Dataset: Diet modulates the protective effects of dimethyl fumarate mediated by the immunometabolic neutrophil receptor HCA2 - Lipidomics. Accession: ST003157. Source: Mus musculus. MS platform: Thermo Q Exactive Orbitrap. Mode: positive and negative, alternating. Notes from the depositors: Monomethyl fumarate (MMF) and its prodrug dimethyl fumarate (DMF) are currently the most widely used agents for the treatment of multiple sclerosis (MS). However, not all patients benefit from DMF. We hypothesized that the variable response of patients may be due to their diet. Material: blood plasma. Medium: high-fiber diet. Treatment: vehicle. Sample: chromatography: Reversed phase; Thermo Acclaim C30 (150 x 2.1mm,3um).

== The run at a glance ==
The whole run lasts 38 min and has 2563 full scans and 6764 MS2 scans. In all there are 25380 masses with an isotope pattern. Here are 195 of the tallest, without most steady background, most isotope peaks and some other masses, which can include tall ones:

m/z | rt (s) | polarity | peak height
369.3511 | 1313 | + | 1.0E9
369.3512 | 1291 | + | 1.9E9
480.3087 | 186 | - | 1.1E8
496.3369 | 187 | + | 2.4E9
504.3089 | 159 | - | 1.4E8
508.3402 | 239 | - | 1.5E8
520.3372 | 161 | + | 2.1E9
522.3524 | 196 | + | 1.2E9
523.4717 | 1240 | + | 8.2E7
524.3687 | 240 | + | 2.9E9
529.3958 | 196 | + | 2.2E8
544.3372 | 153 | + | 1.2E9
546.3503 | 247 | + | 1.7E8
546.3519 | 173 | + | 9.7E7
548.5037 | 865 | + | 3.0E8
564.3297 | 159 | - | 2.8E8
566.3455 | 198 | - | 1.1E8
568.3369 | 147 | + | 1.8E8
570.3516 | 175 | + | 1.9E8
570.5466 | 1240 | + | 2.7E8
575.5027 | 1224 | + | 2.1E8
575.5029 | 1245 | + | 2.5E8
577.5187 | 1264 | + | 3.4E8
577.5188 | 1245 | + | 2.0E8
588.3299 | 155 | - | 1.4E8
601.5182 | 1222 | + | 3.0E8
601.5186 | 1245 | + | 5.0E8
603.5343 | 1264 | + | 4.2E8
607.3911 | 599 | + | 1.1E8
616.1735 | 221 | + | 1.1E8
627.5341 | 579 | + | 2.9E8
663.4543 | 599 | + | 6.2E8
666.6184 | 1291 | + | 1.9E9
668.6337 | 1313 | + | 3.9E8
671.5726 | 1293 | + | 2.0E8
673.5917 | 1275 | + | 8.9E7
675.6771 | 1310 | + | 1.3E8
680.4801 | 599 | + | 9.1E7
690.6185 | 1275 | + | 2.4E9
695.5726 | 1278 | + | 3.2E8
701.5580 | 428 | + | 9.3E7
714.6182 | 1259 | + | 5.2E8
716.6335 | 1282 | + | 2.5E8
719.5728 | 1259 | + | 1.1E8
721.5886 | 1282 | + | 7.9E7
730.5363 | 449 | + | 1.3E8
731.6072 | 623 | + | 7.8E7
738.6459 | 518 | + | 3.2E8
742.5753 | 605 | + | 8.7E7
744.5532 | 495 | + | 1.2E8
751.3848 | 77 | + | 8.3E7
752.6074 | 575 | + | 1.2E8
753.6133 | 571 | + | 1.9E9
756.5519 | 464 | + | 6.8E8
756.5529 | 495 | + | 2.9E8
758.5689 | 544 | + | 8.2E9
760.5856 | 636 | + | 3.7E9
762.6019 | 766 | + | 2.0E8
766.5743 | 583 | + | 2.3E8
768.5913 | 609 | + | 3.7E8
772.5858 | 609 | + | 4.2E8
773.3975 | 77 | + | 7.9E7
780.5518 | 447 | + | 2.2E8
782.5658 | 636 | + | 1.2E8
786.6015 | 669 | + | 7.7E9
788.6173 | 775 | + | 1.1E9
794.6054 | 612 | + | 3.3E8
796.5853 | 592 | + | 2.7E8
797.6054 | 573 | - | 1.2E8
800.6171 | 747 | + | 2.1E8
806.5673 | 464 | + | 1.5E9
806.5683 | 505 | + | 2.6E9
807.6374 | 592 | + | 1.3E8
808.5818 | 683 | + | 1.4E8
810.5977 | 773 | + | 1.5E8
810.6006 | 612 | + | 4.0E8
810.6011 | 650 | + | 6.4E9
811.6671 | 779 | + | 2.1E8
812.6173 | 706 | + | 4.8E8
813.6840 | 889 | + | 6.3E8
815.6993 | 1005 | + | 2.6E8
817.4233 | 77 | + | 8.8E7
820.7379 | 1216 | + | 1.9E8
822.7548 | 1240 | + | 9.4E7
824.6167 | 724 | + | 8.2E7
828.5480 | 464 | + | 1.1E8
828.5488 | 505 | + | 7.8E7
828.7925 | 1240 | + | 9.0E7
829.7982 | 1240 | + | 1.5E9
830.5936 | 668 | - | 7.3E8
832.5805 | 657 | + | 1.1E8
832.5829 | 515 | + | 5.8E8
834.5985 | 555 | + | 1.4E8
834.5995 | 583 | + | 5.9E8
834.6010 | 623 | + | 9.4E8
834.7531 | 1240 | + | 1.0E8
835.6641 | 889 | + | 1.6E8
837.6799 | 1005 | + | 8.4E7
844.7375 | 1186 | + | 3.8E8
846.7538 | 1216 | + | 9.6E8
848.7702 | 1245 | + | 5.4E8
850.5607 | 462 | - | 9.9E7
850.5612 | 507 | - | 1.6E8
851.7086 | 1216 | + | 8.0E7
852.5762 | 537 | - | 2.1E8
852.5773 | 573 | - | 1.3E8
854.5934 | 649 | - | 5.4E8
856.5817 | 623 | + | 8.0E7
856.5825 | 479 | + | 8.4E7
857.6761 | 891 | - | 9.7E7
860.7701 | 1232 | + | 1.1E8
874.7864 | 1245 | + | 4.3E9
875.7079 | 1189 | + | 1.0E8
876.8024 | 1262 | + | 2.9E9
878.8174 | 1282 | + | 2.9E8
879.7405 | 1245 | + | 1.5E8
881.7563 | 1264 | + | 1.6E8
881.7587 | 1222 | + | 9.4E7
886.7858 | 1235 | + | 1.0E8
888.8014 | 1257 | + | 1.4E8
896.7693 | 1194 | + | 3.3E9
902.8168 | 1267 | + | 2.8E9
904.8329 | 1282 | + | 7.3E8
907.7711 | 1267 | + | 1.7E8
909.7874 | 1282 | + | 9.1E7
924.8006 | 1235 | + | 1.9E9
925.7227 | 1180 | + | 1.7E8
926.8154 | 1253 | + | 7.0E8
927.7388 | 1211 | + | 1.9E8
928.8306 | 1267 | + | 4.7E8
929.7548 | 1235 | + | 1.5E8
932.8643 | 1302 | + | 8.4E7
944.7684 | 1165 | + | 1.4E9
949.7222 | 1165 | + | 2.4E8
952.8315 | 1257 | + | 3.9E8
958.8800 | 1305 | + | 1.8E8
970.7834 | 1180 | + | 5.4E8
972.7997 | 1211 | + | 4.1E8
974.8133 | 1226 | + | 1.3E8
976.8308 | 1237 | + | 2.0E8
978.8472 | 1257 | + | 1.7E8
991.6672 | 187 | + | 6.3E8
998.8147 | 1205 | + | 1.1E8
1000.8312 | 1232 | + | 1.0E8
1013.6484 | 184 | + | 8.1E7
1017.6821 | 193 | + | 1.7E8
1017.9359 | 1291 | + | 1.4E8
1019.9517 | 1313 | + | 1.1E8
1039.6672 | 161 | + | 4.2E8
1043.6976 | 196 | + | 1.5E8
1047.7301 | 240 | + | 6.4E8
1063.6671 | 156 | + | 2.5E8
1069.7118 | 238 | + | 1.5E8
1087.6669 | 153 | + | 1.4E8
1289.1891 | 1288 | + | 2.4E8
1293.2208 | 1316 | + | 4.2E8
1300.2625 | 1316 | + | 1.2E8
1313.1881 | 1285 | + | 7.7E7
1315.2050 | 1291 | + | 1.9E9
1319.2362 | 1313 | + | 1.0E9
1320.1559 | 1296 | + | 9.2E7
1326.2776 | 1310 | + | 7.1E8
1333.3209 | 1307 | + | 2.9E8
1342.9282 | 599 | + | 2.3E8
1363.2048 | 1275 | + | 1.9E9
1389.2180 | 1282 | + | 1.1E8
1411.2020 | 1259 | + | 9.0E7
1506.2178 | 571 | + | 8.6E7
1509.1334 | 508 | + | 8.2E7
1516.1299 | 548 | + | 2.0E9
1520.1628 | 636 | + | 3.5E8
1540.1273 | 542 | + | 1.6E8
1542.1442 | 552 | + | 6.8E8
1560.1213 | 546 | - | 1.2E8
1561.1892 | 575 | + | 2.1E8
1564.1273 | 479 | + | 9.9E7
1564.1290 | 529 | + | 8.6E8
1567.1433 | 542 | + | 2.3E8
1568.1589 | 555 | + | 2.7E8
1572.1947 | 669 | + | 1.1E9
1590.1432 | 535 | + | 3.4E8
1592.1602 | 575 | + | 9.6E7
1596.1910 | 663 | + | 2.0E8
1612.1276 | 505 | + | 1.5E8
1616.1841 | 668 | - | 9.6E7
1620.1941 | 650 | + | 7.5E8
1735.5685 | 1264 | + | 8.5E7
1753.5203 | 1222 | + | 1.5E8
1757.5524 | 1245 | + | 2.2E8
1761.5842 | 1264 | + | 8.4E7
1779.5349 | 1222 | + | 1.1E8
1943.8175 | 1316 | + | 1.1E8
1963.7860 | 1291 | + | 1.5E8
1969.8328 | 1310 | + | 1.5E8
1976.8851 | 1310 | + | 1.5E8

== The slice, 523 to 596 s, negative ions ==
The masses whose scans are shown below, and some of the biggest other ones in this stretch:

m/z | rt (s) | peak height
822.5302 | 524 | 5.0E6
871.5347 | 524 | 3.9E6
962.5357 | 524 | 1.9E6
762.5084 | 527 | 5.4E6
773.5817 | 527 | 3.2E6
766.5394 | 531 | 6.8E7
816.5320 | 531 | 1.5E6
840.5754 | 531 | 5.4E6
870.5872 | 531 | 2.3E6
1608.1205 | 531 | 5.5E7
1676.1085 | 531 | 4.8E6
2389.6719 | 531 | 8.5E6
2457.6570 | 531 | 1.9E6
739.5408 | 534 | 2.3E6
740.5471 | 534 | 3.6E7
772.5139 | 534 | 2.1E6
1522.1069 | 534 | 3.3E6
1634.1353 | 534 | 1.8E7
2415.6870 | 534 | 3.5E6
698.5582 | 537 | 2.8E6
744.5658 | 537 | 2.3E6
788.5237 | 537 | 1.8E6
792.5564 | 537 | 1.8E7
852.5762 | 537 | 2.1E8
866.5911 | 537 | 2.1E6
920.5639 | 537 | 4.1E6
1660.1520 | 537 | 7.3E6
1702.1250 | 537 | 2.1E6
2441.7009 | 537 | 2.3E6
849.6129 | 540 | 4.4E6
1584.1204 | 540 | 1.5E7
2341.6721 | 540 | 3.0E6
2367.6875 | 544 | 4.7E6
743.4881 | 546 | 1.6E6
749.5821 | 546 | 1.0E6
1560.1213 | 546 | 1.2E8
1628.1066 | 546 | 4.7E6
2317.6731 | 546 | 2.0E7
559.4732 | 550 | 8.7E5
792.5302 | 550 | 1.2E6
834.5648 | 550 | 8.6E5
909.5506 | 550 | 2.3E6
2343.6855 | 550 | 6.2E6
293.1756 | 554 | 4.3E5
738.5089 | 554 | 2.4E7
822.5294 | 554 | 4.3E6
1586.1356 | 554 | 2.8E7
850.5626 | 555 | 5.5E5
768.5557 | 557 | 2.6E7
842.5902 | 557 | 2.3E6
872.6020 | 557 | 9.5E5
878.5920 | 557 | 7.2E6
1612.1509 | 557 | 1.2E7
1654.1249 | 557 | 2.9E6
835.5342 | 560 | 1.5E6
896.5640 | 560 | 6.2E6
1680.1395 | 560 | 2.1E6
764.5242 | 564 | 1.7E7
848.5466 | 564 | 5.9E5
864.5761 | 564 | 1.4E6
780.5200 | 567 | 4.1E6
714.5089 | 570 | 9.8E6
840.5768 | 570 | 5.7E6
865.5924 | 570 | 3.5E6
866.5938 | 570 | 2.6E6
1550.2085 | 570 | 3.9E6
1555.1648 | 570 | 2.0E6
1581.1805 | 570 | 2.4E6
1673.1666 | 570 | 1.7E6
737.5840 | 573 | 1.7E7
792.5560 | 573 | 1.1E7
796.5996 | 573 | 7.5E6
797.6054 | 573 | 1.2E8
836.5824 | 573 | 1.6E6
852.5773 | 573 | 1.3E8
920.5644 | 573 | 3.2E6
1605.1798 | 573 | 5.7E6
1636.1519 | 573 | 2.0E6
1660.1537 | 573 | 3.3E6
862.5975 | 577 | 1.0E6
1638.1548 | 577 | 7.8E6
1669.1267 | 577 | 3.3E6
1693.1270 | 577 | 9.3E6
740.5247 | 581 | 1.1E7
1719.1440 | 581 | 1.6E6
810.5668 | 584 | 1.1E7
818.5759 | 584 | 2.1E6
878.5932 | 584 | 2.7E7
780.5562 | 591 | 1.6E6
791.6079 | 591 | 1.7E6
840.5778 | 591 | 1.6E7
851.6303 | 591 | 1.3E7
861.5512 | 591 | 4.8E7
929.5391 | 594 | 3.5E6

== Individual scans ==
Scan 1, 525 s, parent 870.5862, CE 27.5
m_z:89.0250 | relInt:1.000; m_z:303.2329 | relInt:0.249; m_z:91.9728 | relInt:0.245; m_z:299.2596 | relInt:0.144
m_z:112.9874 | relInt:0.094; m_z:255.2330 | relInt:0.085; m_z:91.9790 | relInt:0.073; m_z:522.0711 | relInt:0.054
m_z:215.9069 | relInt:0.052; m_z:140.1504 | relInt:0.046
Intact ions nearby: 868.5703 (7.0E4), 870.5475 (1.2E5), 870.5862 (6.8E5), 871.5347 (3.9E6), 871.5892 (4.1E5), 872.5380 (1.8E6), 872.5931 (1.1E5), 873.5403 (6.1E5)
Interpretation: Ion formula probably C47H85NO11P-. Another ion of the same compound would help confirm this.
Annotated peaks: 303.2329 C20H31O2- | 299.2596 C18H35O3- | 255.2330 C16H31O2- | 112.9874 C4HO4- | 89.0250 C3H5O3-

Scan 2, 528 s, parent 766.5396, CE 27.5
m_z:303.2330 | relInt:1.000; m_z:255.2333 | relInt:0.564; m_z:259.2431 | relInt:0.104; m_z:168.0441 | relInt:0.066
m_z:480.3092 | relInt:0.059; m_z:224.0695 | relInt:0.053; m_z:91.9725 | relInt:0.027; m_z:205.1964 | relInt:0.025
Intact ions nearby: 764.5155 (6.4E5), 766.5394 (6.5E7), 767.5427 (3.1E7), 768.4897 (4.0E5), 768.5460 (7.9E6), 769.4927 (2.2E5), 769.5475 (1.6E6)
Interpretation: Ion C43H77NO8P-, likely [M-H]- of C43H78NO8P; structure open. Likely class: Glycerophospholipids.
Chance of each structure for C43H78NO8P [M-H]-: CCCCCC=CCC=CCC=CCC=CCCCC(=O)OC(COC(=O)CCCCCCCCCCCCCCC)COP(=O)(O)OCCN(C)C (0.17) | CCC=CCC=CCC=CCC=CCCCCCCC(=O)OCC(COP(=O)(O)OCCN(C)C)OC(=O)CCCCCCCCCCCCCCC (0.06) | none of these (0.77)
Annotated peaks: 480.3092 C23H47NO7P- | 303.2330 C20H31O2- | 259.2431 C19H31- | 255.2333 C16H31O2- | 224.0695 C7H15NO5P- | 168.0441 C4H11NO4P-

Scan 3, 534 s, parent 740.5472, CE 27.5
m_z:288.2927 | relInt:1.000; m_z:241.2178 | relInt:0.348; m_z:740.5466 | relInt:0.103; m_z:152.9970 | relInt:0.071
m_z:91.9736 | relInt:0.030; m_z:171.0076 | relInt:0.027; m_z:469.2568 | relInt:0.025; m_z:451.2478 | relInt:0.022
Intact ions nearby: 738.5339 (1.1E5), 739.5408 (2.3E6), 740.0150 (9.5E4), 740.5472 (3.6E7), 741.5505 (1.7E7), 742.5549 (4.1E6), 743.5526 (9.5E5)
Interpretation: Ranked ion formulas (unconfirmed): C38H79NO10P-, score 0.78. Under C38H79NO10P-: peaks explained: 288.2927 C17H38NO2-, 241.2178 C15H29O2-, 152.9970 C3H6O5P-.

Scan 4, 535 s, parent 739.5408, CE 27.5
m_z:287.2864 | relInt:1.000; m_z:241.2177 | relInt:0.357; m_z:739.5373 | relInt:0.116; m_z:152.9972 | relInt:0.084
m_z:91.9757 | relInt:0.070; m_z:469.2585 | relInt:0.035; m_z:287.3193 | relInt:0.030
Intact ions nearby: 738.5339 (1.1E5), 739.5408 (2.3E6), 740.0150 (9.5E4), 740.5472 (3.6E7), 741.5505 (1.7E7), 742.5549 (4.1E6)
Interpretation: Unknown.

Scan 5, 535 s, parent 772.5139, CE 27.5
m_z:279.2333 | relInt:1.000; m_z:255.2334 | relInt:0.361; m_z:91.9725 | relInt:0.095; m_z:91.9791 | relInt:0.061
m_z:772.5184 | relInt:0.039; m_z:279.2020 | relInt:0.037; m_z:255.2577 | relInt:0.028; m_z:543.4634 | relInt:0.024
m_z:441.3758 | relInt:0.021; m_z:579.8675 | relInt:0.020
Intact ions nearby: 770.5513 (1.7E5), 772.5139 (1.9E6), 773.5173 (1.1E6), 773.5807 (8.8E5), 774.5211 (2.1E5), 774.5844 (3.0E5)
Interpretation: Ion C41H75NO10P-, likely [M-H]- of C41H76NO10P; structure open.
Chance of each structure for C41H76NO10P [M-H]-: CCCCCC=CCC=CCCCCCCCC(=O)OC(COC(=O)CCCCCCCCCCCCCCC)COP(=O)(O)OCCNCC(=O)O (0.15) | none of these (0.85)
Annotated peaks: 772.5184 C41H75NO10P- precursor | 279.2333 C18H31O2- | 255.2334 C16H31O2-

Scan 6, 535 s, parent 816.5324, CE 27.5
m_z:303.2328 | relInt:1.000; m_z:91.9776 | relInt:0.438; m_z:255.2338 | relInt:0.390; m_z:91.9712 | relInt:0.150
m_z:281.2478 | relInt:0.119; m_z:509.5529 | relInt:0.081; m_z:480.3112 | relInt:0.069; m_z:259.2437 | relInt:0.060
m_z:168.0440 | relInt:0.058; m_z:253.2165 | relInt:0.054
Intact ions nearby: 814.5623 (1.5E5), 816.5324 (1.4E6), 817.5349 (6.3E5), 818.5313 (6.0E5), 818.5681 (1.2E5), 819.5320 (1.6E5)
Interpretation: Probably PC 36:4, C44H80NO8P, as [M+Cl]-. A better scan would help confirm this.
Annotated peaks: 303.2328 C20H31O2- | 281.2478 C18H33O2- | 259.2437 C19H31- | 255.2338 C16H31O2- | 253.2165 C16H29O2-

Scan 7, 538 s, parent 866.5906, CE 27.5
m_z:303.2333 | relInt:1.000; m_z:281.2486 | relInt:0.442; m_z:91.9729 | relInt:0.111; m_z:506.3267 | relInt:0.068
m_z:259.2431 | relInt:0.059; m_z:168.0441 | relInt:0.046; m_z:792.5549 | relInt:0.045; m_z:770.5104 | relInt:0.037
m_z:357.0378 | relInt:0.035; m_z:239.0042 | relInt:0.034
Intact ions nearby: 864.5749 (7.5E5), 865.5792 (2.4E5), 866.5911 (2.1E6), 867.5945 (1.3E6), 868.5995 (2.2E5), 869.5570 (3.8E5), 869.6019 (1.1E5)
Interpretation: Fragments are those of a phosphatidylcholine. Mass fits PC 18:1_20:4, C46H82NO8P, as [M+CH3COO]-.
Annotated peaks: 792.5549 C45H79NO8P- (loss of C3H6O2) | 506.3267 C25H49NO7P- | 303.2333 C20H31O2- | 281.2486 C18H33O2- | 259.2431 C19H31- | 168.0441 C4H11NO4P-

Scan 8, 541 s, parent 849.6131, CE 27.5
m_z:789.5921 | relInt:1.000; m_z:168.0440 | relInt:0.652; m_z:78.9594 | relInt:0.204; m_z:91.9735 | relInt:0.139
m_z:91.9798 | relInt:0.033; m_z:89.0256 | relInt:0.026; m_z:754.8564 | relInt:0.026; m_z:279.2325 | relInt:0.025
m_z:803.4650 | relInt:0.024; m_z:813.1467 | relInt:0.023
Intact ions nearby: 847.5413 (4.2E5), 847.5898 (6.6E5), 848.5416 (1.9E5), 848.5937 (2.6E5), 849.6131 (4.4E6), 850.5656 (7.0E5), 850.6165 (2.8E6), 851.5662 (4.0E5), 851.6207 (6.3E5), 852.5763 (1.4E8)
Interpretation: Probably SM 42:6;O2, C47H85N2O6P, as [M+HCOO]-.
Annotated peaks: 789.5921 C46H82N2O6P- (loss of C2H4O2) | 168.0440 C4H11NO4P- | 78.9594 O3P-

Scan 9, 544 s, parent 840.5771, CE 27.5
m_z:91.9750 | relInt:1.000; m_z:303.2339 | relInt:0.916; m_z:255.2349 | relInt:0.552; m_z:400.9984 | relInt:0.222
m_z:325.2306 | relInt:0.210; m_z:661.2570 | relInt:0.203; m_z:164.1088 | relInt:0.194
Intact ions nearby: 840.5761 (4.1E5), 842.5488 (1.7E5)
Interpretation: Ion formula probably C46H83NO10P-.
Annotated peaks: 303.2339 C20H31O2- | 255.2349 C16H31O2- | 164.1088 C10H14NO-

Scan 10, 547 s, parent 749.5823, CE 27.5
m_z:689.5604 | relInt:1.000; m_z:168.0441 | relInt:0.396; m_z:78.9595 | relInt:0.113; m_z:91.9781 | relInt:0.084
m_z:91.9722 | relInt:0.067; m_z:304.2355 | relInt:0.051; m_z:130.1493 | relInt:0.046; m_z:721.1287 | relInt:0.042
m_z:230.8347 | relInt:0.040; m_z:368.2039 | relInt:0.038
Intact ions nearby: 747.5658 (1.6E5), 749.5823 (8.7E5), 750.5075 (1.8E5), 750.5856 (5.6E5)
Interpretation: [M+HCOO]- of SM 34:0;O2, C39H81N2O6P (rule-based lipid annotation).
Annotated peaks: 689.5604 C38H78N2O6P- (loss of C2H4O2) | 168.0441 C4H11NO4P- | 78.9595 O3P-

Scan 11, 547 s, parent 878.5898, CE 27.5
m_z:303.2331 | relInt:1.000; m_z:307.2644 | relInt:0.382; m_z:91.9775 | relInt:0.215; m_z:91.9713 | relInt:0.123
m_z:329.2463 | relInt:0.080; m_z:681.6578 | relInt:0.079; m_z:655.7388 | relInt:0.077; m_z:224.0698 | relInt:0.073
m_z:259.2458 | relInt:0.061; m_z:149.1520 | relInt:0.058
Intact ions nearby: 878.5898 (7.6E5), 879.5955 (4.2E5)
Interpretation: Ion C49H85NO10P-, likely [M+HCOO]- of C48H84NO8P; structure open. Likely class: Glycerophospholipids.
Annotated peaks: 681.6578 C47H85O2- | 307.2644 C20H35O2- | 303.2331 C20H31O2- | 259.2458 C19H31- | 224.0698 C7H15NO5P-

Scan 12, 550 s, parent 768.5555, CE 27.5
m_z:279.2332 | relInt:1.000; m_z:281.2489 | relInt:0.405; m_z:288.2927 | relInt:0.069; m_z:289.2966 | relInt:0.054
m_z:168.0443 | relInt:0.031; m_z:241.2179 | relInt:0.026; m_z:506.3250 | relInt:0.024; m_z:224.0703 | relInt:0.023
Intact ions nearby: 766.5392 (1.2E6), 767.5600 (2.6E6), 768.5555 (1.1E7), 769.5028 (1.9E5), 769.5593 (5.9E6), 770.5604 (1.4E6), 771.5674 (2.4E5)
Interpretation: Ion C43H79NO8P-, likely [M-H]- of C43H80NO8P; structure open. Likely class: Glycerophospholipids.
Chance of each structure for C43H80NO8P [M-H]-: PE-NMe2(18:2(9Z,12Z)/18:1(9Z)), CCCCCC=CCC=CCCCCCCCC(=O)OCC(COP(=O)(O)OCCN(C)C)OC(=O)CCCCCCCC=CCCCCCCCC (0.14) | PE-NMe2(18:1(9Z)/18:2(9Z,12Z)), CCCCCC=CCC=CCCCCCCCC(=O)OC(COC(=O)CCCCCCCC=CCCCCCCCC)COP(=O)(O)OCCN(C)C (0.03) | none of these (0.83)
Annotated peaks: 288.2927 C17H38NO2- | 281.2489 C18H33O2- | 279.2332 C18H31O2-

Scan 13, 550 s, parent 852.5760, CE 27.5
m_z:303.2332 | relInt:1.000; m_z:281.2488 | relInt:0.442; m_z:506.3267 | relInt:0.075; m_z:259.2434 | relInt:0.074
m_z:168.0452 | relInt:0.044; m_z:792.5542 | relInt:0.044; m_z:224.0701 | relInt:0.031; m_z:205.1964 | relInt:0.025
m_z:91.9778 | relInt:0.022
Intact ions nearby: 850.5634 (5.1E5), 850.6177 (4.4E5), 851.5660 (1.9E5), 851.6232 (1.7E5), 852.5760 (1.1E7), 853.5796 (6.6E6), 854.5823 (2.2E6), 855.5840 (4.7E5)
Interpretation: This mass peaks at the same time as that of scan 7, and together they fit one molecule, C46H82NO8P, as [M+CH3COO]- there and [M+HCOO]- here. Fragments are those of a phosphatidylcholine. Mass fits PC 18:1_20:4, C46H82NO8P, as [M+HCOO]-.
Annotated peaks: 792.5542 C45H79NO8P- (loss of C2H4O2) | 506.3267 C25H49NO7P- | 303.2332 C20H31O2- | 281.2488 C18H33O2- | 259.2434 C19H31- | 168.0452 C11H6NO-

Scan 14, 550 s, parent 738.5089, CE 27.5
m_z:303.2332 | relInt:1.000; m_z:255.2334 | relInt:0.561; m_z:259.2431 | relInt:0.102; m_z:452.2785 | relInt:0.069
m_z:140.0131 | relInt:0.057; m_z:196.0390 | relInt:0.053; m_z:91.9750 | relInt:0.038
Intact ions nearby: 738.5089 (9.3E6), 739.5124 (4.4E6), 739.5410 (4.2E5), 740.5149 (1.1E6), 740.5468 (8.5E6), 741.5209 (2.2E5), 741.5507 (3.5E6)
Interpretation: [M-H]- of PE 16:0_20:4, C41H74NO8P (rule-based lipid annotation).
Annotated peaks: 452.2785 C21H43NO7P- | 303.2332 C20H31O2- | 259.2431 C19H31- | 255.2334 C16H31O2- | 196.0390 C5H11NO5P- | 140.0131 C2H7NO4P-

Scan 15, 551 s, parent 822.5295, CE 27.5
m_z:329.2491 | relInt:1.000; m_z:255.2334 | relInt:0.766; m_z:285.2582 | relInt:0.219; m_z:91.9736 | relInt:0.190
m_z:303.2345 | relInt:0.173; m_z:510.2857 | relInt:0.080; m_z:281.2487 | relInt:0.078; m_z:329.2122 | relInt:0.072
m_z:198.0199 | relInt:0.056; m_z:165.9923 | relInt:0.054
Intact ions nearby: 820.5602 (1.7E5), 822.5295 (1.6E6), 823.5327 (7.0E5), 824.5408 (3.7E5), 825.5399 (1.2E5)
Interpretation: Ion formula probably C45H77NO10P-. Likely class: Glycerophospholipids.
Annotated peaks: 510.2857 C23H45NO9P- | 329.2491 C22H33O2- | 303.2345 C20H31O2- | 285.2582 C21H33- | 281.2487 C18H33O2- | 255.2334 C16H31O2- | 165.9923 C3H5NO5P-

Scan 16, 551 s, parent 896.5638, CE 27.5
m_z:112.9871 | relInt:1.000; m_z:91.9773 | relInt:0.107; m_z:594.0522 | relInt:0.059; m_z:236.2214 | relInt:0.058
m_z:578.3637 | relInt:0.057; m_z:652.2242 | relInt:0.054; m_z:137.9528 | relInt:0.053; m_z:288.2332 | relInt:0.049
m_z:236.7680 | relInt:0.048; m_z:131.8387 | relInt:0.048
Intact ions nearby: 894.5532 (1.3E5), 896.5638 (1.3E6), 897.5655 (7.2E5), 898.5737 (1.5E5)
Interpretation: Ion formula probably C48H83NO12P-. Another ion of the same compound would help confirm this.
Annotated peaks: 578.3637 C32H53NO6P- | 288.2332 C19H30NO- | 112.9871 C4HO4-

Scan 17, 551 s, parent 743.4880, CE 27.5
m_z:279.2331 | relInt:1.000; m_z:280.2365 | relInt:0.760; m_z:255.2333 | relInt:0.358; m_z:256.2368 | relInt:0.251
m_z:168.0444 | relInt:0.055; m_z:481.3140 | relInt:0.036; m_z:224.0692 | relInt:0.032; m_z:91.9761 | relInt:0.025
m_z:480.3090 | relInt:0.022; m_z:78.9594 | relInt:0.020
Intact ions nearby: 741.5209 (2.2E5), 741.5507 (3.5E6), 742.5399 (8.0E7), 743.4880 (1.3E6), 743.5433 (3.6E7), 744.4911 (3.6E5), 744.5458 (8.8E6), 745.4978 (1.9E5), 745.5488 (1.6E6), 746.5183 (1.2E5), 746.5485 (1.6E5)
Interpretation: Composition C40H72O10P-; not identified further. Likely class: Glycerophospholipids.
Annotated peaks: 279.2331 C18H31O2- | 255.2333 C16H31O2-

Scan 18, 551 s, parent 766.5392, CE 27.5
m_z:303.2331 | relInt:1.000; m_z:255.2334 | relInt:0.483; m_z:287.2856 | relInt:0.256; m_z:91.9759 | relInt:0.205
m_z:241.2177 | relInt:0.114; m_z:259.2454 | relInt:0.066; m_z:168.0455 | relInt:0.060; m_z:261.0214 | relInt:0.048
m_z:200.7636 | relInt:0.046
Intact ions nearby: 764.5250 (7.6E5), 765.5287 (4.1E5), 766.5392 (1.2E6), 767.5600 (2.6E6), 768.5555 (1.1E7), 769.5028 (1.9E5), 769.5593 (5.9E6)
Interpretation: Ion C43H77NO8P-, likely [M-H]- of C43H78NO8P; structure open. Likely class: Glycerophospholipids.
Chance of each structure for C43H78NO8P [M-H]-: CCCCCC=CCC=CCC=CCC=CCCCC(=O)OC(COC(=O)CCCCCCCCCCCCCCC)COP(=O)(O)OCCN(C)C (0.17) | CCC=CCC=CCC=CCC=CCCCCCCC(=O)OCC(COP(=O)(O)OCCN(C)C)OC(=O)CCCCCCCCCCCCCCC (0.06) | none of these (0.77)
Annotated peaks: 303.2331 C20H31O2- | 259.2454 C19H31- | 255.2334 C16H31O2- | 241.2177 C15H29O2- | 168.0455 C11H6NO-

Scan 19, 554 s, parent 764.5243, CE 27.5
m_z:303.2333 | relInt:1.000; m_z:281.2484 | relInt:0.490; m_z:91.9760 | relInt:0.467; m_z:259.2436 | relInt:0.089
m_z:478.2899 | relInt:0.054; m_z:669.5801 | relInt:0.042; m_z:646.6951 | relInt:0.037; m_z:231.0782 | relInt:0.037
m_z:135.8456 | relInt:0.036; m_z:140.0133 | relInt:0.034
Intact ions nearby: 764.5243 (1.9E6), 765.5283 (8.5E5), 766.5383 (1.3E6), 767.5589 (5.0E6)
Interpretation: Level 3: PE 18:1_20:4 | C43H76NO8P | [M-H]-.
Annotated peaks: 303.2333 C20H31O2- | 281.2484 C18H33O2- | 259.2436 C19H31-

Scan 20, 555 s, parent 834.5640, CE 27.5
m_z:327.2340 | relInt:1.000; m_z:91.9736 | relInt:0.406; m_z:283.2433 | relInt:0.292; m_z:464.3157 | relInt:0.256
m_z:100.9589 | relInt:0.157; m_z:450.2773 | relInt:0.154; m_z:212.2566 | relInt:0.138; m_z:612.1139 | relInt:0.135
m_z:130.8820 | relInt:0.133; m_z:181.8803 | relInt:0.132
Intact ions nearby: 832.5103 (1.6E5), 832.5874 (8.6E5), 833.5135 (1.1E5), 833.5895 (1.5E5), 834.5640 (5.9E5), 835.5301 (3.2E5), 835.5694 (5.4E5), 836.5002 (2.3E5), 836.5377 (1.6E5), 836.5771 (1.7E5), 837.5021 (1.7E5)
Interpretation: Tentatively the lipid PC O-38:7 (C46H80NO7P, [M+HCOO]-).
Annotated peaks: 450.2773 C25H41NO4P- | 283.2433 C21H31-

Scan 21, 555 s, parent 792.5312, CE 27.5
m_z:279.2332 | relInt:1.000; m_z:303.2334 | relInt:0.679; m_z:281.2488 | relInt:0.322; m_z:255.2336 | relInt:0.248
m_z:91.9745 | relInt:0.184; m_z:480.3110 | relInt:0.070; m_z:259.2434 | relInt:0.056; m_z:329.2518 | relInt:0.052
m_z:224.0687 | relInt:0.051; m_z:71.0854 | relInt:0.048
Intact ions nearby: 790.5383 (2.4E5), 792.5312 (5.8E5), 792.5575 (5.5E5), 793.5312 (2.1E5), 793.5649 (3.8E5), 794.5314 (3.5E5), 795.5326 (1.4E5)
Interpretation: Tentatively the lipid PC 34:2 (C42H80NO8P, [M+Cl]-).
Annotated peaks: 329.2518 C22H33O2- | 303.2334 C20H31O2- | 281.2488 C18H33O2- | 279.2332 C18H31O2- | 259.2434 C19H31- | 255.2336 C16H31O2-

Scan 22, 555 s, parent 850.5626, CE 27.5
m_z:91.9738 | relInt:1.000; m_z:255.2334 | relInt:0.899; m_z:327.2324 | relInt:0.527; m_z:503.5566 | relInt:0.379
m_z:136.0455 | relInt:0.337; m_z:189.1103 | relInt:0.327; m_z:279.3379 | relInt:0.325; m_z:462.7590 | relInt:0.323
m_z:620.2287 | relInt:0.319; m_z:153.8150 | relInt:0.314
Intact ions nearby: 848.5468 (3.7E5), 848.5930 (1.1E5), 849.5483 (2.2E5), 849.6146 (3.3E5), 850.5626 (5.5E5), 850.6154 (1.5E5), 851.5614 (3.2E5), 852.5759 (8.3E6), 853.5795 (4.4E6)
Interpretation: Ion formula probably C47H81NO10P-.

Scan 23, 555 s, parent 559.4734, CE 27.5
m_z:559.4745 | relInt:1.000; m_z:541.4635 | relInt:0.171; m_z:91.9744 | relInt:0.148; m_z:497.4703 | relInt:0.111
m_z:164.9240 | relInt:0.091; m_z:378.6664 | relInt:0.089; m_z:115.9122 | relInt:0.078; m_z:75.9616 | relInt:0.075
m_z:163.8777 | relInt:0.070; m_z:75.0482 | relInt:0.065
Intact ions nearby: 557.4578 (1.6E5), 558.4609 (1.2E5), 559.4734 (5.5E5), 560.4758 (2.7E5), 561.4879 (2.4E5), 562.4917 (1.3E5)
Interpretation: Ion formula probably C36H63O4-.

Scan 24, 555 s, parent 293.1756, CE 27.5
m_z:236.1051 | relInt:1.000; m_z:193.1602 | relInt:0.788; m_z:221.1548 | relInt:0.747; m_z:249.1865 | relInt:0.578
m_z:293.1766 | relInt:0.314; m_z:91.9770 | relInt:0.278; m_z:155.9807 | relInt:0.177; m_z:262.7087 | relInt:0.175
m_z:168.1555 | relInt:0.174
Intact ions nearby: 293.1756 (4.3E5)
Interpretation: Composition C17H25O4-; not identified further.
Annotated peaks: 293.1766 C17H25O4- precursor | 249.1865 C16H25O2- (loss of CO2) | 221.1548 C14H21O2- (loss of C3H4O2) | 193.1602 C13H21O-

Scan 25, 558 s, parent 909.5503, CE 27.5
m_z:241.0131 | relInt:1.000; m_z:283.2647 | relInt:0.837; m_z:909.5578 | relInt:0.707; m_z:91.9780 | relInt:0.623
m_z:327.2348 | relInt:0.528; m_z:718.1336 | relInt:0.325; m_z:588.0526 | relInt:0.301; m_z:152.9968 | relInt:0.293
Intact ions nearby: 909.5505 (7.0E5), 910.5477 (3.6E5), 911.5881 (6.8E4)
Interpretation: PI 18:0_22:6, C49H83O13P, [M-H]-; phosphatidylinositol by its class-specific fragments. Double-bond positions are not determined.
Annotated peaks: 909.5578 C49H82O13P- precursor | 327.2348 C22H31O2- | 283.2647 C18H35O2- | 152.9968 C3H6O5P-

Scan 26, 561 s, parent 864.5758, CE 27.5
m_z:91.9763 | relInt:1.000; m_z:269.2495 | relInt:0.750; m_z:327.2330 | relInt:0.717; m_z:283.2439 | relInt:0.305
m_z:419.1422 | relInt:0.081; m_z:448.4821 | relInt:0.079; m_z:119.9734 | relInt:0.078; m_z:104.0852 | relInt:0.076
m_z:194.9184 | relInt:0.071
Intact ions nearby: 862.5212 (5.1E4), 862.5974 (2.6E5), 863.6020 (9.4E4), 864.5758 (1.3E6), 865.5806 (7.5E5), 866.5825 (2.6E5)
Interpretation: Ion formula probably C48H83NO10P-.
Annotated peaks: 283.2439 C21H31- | 269.2495 C17H33O2-

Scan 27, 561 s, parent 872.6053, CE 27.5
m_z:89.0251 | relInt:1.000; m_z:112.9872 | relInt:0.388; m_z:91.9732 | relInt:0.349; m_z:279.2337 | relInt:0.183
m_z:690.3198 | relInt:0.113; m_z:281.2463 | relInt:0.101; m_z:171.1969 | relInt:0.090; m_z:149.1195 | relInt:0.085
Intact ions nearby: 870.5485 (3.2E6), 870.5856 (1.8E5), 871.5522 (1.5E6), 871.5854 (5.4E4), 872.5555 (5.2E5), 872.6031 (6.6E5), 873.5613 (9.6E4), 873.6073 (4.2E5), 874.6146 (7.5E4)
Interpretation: Fragments with one fitting formula: 149.1195 C7H17O3-, 89.0251 C3H5O3-. Commonly read as 89.0251 (lactate), though other structures fit.

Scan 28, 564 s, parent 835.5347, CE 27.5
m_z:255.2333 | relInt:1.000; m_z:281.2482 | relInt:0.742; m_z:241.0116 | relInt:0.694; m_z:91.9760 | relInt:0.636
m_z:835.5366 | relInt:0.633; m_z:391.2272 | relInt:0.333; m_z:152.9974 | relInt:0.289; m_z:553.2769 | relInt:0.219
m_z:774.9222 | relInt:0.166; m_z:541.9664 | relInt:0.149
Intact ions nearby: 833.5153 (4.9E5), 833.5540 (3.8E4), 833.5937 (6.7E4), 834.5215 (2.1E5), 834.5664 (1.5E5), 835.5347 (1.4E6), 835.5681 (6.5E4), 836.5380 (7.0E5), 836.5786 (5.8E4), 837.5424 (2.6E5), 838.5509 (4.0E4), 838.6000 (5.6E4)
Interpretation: phosphatidylinositol; PI 16:0_18:1; C43H81O13P; [M-H]-.
Annotated peaks: 835.5366 C43H80O13P- precursor | 553.2769 C25H46O11P- | 281.2482 C18H33O2- | 255.2333 C16H31O2- | 241.0116 C6H10O8P- | 152.9974 C3H6O5P-

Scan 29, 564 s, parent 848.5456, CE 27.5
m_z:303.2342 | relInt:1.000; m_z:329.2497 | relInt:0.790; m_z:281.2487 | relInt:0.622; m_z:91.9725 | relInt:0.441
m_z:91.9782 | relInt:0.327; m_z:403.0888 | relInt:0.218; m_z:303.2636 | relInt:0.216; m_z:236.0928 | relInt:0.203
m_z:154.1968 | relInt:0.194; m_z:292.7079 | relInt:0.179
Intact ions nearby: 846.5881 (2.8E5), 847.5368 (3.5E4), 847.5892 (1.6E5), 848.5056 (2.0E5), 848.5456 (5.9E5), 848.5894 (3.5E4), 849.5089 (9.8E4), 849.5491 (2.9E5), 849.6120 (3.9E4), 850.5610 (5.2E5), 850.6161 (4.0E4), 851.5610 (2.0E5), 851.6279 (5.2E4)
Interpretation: Ion formula probably C47H79NO10P-.
Chance of each structure for C46H78NO8P [M+HCOO]-: PE-NMe(18:2(9Z,12Z)/22:5(4Z,7Z,10Z,13Z,16Z)), CCCCCC=CCC=CCC=CCC=CCC=CCCC(=O)OC(COC(=O)CCCCCCCC=CCC=CCCCCC)COP(=O)(O)OCCNC (0.13) | CCCCCC=CCC=CCC=CCC=CCC=CCCC(=O)OCC(COP(=O)(O)OCCNC)OC(=O)CCCCCCCC=CCC=CCCCCC (0.07) | none of these (0.80)
Annotated peaks: 329.2497 C22H33O2- | 303.2342 C20H31O2- | 281.2487 C18H33O2- | 236.0928 C12H14NO4-

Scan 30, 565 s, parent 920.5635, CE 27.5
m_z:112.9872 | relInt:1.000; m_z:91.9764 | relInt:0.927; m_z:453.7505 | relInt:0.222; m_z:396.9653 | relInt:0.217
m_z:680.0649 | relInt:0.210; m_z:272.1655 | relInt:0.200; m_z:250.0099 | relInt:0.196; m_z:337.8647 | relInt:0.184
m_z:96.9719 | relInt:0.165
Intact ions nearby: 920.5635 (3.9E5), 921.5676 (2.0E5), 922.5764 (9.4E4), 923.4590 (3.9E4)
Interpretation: Composition C48H84NNaO12P-; not identified further. Another ion of the same compound would help confirm this.
Annotated peaks: 250.0099 C5H10NNaO7P-

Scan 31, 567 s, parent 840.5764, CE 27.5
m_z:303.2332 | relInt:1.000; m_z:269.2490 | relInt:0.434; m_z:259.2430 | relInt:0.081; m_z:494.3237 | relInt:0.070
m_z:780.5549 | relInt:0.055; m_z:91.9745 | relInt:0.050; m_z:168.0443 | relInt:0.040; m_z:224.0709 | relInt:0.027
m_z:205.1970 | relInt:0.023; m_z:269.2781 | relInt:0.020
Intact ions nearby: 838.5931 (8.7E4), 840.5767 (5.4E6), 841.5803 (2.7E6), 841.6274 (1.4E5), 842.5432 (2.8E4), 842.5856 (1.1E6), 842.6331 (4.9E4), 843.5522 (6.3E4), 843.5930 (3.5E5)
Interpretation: phosphatidylcholine; PC 17:0_20:4; C45H82NO8P; [M+HCOO]-. Double-bond positions are not determined.
Annotated peaks: 780.5549 C44H79NO8P- (loss of C2H4O2) | 494.3237 C24H49NO7P- | 303.2332 C20H31O2- | 269.2490 C17H33O2- | 259.2430 C19H31-

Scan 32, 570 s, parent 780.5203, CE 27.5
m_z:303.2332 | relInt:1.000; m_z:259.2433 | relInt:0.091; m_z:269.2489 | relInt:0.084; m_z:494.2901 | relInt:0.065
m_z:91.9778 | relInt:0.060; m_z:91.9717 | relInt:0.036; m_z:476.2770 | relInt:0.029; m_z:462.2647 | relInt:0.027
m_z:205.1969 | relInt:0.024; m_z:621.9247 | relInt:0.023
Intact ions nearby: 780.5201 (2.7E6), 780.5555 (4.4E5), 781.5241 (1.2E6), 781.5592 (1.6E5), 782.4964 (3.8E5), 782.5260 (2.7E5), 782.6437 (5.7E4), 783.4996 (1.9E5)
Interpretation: Ion formula probably C43H75NO9P-.
Chance of each structure for C43H76NO9P [M-H]-: CCCCCC=CCC=CCC=CCC=CCCCC(=O)OC(COC(C)=O)COP(=O)(O)OCCNC(=O)CCCCCCCCCCCCCCC (0.21) | CCCCCC=CCC=CCC=CCC=CCCCC(=O)OCC(COP(=O)(O)OCCNC(=O)CCCCCCCCCCCCCCC)OC(C)=O (0.08) | none of these (0.71)
Annotated peaks: 494.2901 C23H45NO8P- | 303.2332 C20H31O2- | 269.2489 C17H33O2- | 259.2433 C19H31-

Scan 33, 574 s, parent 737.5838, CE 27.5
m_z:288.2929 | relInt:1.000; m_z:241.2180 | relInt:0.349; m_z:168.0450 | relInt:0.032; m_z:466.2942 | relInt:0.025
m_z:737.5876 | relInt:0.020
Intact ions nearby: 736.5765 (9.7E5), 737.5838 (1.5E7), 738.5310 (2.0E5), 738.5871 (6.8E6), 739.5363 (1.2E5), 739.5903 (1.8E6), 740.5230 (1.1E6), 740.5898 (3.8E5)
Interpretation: Ranked ion formulas (unconfirmed): C39H82N2O8P-, score 0.18; C39H81N2O10-, score 0.10.

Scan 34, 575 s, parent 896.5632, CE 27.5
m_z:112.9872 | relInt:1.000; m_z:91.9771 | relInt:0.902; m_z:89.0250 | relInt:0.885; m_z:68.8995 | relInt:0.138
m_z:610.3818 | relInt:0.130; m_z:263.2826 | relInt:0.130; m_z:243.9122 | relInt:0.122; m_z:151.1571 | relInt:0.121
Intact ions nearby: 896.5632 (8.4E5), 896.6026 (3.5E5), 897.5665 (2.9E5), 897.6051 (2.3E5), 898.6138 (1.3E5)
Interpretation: Ion formula probably C48H83NO12P-. Another ion of the same compound would help confirm this.
Annotated peaks: 112.9872 C4HO4- | 89.0250 C3H5O3-

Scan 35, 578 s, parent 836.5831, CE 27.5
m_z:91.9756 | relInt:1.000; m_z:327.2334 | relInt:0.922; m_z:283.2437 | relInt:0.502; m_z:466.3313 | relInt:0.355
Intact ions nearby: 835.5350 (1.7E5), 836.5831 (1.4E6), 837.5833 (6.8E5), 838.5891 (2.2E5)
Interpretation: Probably PC O-38:6, C46H82NO7P, as [M+HCOO]-. A better scan would help confirm this.
Annotated peaks: 283.2437 C21H31-

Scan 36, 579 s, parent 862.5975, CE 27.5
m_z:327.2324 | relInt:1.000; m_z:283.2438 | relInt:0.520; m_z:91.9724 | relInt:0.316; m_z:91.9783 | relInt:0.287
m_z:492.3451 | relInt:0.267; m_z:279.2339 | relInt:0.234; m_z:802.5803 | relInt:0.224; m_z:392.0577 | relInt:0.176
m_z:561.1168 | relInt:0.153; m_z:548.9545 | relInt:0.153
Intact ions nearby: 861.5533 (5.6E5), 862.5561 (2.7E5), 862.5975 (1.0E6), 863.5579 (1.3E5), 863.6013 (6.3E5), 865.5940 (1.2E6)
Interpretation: Probably PC O-40:7, C48H84NO7P, as [M+HCOO]-.
Annotated peaks: 802.5803 C47H81NO7P- (loss of C2H4O2) | 492.3451 C25H51NO6P- | 283.2438 C21H31- | 279.2339 C18H31O2-

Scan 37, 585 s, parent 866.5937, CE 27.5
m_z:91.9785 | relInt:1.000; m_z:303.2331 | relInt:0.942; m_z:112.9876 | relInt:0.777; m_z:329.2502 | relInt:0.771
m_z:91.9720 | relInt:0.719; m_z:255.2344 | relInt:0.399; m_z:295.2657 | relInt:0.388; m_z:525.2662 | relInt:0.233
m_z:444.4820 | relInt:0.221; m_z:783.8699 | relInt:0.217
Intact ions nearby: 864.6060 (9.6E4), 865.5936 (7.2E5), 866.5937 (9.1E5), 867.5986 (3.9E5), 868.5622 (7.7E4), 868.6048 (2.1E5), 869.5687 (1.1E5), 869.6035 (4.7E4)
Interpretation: Ion formula probably C48H85NO10P-. A better scan would help confirm this.
Annotated peaks: 525.2662 C27H42O8P- | 329.2502 C22H33O2- | 303.2331 C20H31O2- | 295.2657 C19H35O2- | 255.2344 C16H31O2- | 112.9876 C4HO4-

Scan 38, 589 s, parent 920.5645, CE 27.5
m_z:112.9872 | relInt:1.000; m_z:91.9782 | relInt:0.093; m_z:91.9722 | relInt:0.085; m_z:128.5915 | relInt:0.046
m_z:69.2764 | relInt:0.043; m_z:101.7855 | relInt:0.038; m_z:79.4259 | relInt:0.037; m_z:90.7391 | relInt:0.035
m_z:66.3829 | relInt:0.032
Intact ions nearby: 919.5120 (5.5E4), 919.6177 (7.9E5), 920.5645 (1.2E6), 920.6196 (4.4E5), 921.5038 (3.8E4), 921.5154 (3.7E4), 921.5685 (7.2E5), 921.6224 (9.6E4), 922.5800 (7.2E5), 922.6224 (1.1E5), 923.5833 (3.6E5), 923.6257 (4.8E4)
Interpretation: Ion formula probably C48H84NNaO12P-. Another ion of the same compound would help confirm this.

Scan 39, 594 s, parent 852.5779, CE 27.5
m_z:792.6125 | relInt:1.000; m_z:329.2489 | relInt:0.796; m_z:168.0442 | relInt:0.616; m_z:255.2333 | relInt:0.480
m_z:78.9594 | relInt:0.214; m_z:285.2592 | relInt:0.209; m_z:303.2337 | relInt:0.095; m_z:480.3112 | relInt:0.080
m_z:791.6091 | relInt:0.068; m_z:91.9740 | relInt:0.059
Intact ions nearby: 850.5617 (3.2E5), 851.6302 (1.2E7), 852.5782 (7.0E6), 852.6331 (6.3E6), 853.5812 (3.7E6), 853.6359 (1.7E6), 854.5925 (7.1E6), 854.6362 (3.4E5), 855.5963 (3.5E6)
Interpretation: Composition C47H83NO10P-; not identified further. Likely class: Glycerophospholipids. A better scan would help confirm this.
Annotated peaks: 480.3112 C23H47NO7P- | 329.2489 C22H33O2- | 303.2337 C20H31O2- | 285.2592 C21H33- | 255.2333 C16H31O2- | 168.0442 C4H11NO4P- | 78.9594 O3P-

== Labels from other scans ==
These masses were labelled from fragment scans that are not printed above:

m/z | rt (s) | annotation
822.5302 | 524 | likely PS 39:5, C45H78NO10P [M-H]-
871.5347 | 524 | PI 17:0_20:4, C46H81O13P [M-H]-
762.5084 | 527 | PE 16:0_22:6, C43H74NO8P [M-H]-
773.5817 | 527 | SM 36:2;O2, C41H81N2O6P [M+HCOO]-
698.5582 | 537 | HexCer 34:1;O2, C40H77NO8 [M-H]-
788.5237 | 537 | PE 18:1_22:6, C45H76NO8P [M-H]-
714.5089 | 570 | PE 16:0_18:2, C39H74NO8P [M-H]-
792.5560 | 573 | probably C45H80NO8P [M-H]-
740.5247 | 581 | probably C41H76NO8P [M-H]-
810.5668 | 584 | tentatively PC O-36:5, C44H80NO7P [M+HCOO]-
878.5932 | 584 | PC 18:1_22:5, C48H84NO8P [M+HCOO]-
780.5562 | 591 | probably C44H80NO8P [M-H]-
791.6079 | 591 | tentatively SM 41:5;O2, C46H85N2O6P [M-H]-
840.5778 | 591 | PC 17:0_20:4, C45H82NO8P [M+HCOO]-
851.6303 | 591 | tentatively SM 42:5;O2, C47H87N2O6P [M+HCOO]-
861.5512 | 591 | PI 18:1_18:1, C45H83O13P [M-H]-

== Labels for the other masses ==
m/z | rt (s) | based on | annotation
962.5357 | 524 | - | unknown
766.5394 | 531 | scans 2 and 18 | probably C43H78NO8P [M-H]-
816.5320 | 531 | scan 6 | likely PC 36:4, C44H80NO8P [M+Cl]-
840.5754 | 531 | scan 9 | tentatively C46H83NO10P-
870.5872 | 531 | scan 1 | tentatively C47H85NO11P-
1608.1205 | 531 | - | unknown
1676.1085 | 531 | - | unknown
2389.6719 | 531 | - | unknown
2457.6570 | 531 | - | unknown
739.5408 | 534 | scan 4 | unknown
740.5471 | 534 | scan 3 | unknown
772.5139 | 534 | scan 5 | probably C41H76NO10P [M-H]-
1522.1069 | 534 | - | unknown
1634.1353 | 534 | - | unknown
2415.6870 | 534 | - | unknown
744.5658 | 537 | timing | probably [M+HCOO]- of the molecule that gives 698.5582 (HexCer 34:1;O2)
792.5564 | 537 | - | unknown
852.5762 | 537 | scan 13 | PC 18:1_20:4, C46H82NO8P [M+HCOO]-
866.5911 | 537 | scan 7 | PC 18:1_20:4, C46H82NO8P [M+CH3COO]-
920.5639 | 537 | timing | probably [M+HCOO+HCOONa]- of the molecule that gives 852.5762 (PC 18:1_20:4)
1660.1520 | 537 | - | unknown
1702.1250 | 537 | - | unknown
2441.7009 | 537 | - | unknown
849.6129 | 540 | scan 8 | likely SM 42:6;O2, C47H85N2O6P [M+HCOO]-
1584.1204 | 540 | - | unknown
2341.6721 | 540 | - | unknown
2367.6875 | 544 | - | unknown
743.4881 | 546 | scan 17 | C40H72O10P-
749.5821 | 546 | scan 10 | SM 34:0;O2, C39H81N2O6P [M+HCOO]-
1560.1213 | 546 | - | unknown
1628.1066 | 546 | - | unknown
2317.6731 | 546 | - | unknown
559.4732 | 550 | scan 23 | tentatively C36H63O4-
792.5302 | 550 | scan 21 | tentatively PC 34:2, C42H80NO8P [M+Cl]-
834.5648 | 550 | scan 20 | tentatively PC O-38:7, C46H80NO7P [M+HCOO]-
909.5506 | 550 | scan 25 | PI 18:0_22:6, C49H83O13P [M-H]-
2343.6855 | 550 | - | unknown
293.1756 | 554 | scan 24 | C17H25O4-
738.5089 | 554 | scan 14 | PE 16:0_20:4, C41H74NO8P [M-H]-
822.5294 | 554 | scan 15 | tentatively C45H77NO10P-
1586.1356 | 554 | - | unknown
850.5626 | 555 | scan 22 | tentatively C47H81NO10P-
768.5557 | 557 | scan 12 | probably C43H80NO8P [M-H]-
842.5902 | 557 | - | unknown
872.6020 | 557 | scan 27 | unknown
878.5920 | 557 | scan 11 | probably C48H84NO8P [M+HCOO]-
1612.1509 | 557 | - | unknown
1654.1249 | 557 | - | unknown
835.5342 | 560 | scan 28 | PI 16:0_18:1, C43H81O13P [M-H]-
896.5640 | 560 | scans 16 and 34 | tentatively C48H83NO12P-
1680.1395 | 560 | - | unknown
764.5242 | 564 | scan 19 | PE 18:1_20:4, C43H76NO8P [M-H]-
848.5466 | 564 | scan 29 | tentatively C47H79NO10P-
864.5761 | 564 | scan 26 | tentatively C48H83NO10P-
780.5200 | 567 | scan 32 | tentatively C43H75NO9P-
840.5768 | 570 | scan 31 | PC 17:0_20:4, C45H82NO8P [M+HCOO]-
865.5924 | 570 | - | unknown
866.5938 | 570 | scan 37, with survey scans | probably an isotope peak of 865.5924, and not the ion that its scan alone suggests
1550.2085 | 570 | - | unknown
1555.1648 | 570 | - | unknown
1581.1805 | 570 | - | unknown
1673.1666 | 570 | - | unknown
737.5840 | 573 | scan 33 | unknown
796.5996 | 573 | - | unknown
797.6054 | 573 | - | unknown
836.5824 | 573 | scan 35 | likely PC O-38:6, C46H82NO7P [M+HCOO]-
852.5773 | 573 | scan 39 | probably C47H83NO10P-
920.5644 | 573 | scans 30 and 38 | probably C48H84NNaO12P-
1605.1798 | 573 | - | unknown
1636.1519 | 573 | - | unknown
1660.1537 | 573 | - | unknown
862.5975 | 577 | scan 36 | likely PC O-40:7, C48H84NO7P [M+HCOO]-
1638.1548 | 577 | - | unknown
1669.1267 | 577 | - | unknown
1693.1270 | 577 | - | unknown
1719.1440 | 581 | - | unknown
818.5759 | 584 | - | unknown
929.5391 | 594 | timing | probably [M-H+HCOONa]- of the molecule that gives 861.5512 (PI 18:1_18:1)

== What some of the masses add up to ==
- At 537 s, 2 masses probably come from one molecule, PC 18:1_20:4 (C46H82NO8P): 852.5762 [M+HCOO]- and 920.5639 [M+HCOO+HCOONa]-.
- At 537 s, 2 masses probably come from one molecule, HexCer 34:1;O2 (C40H77NO8): 698.5582 [M-H]- and 744.5658 [M+HCOO]-.
- At 591 s, 2 masses probably come from one molecule, PI 18:1_18:1 (C45H83O13P): 861.5512 [M-H]- and 929.5391 [M-H+HCOONa]-.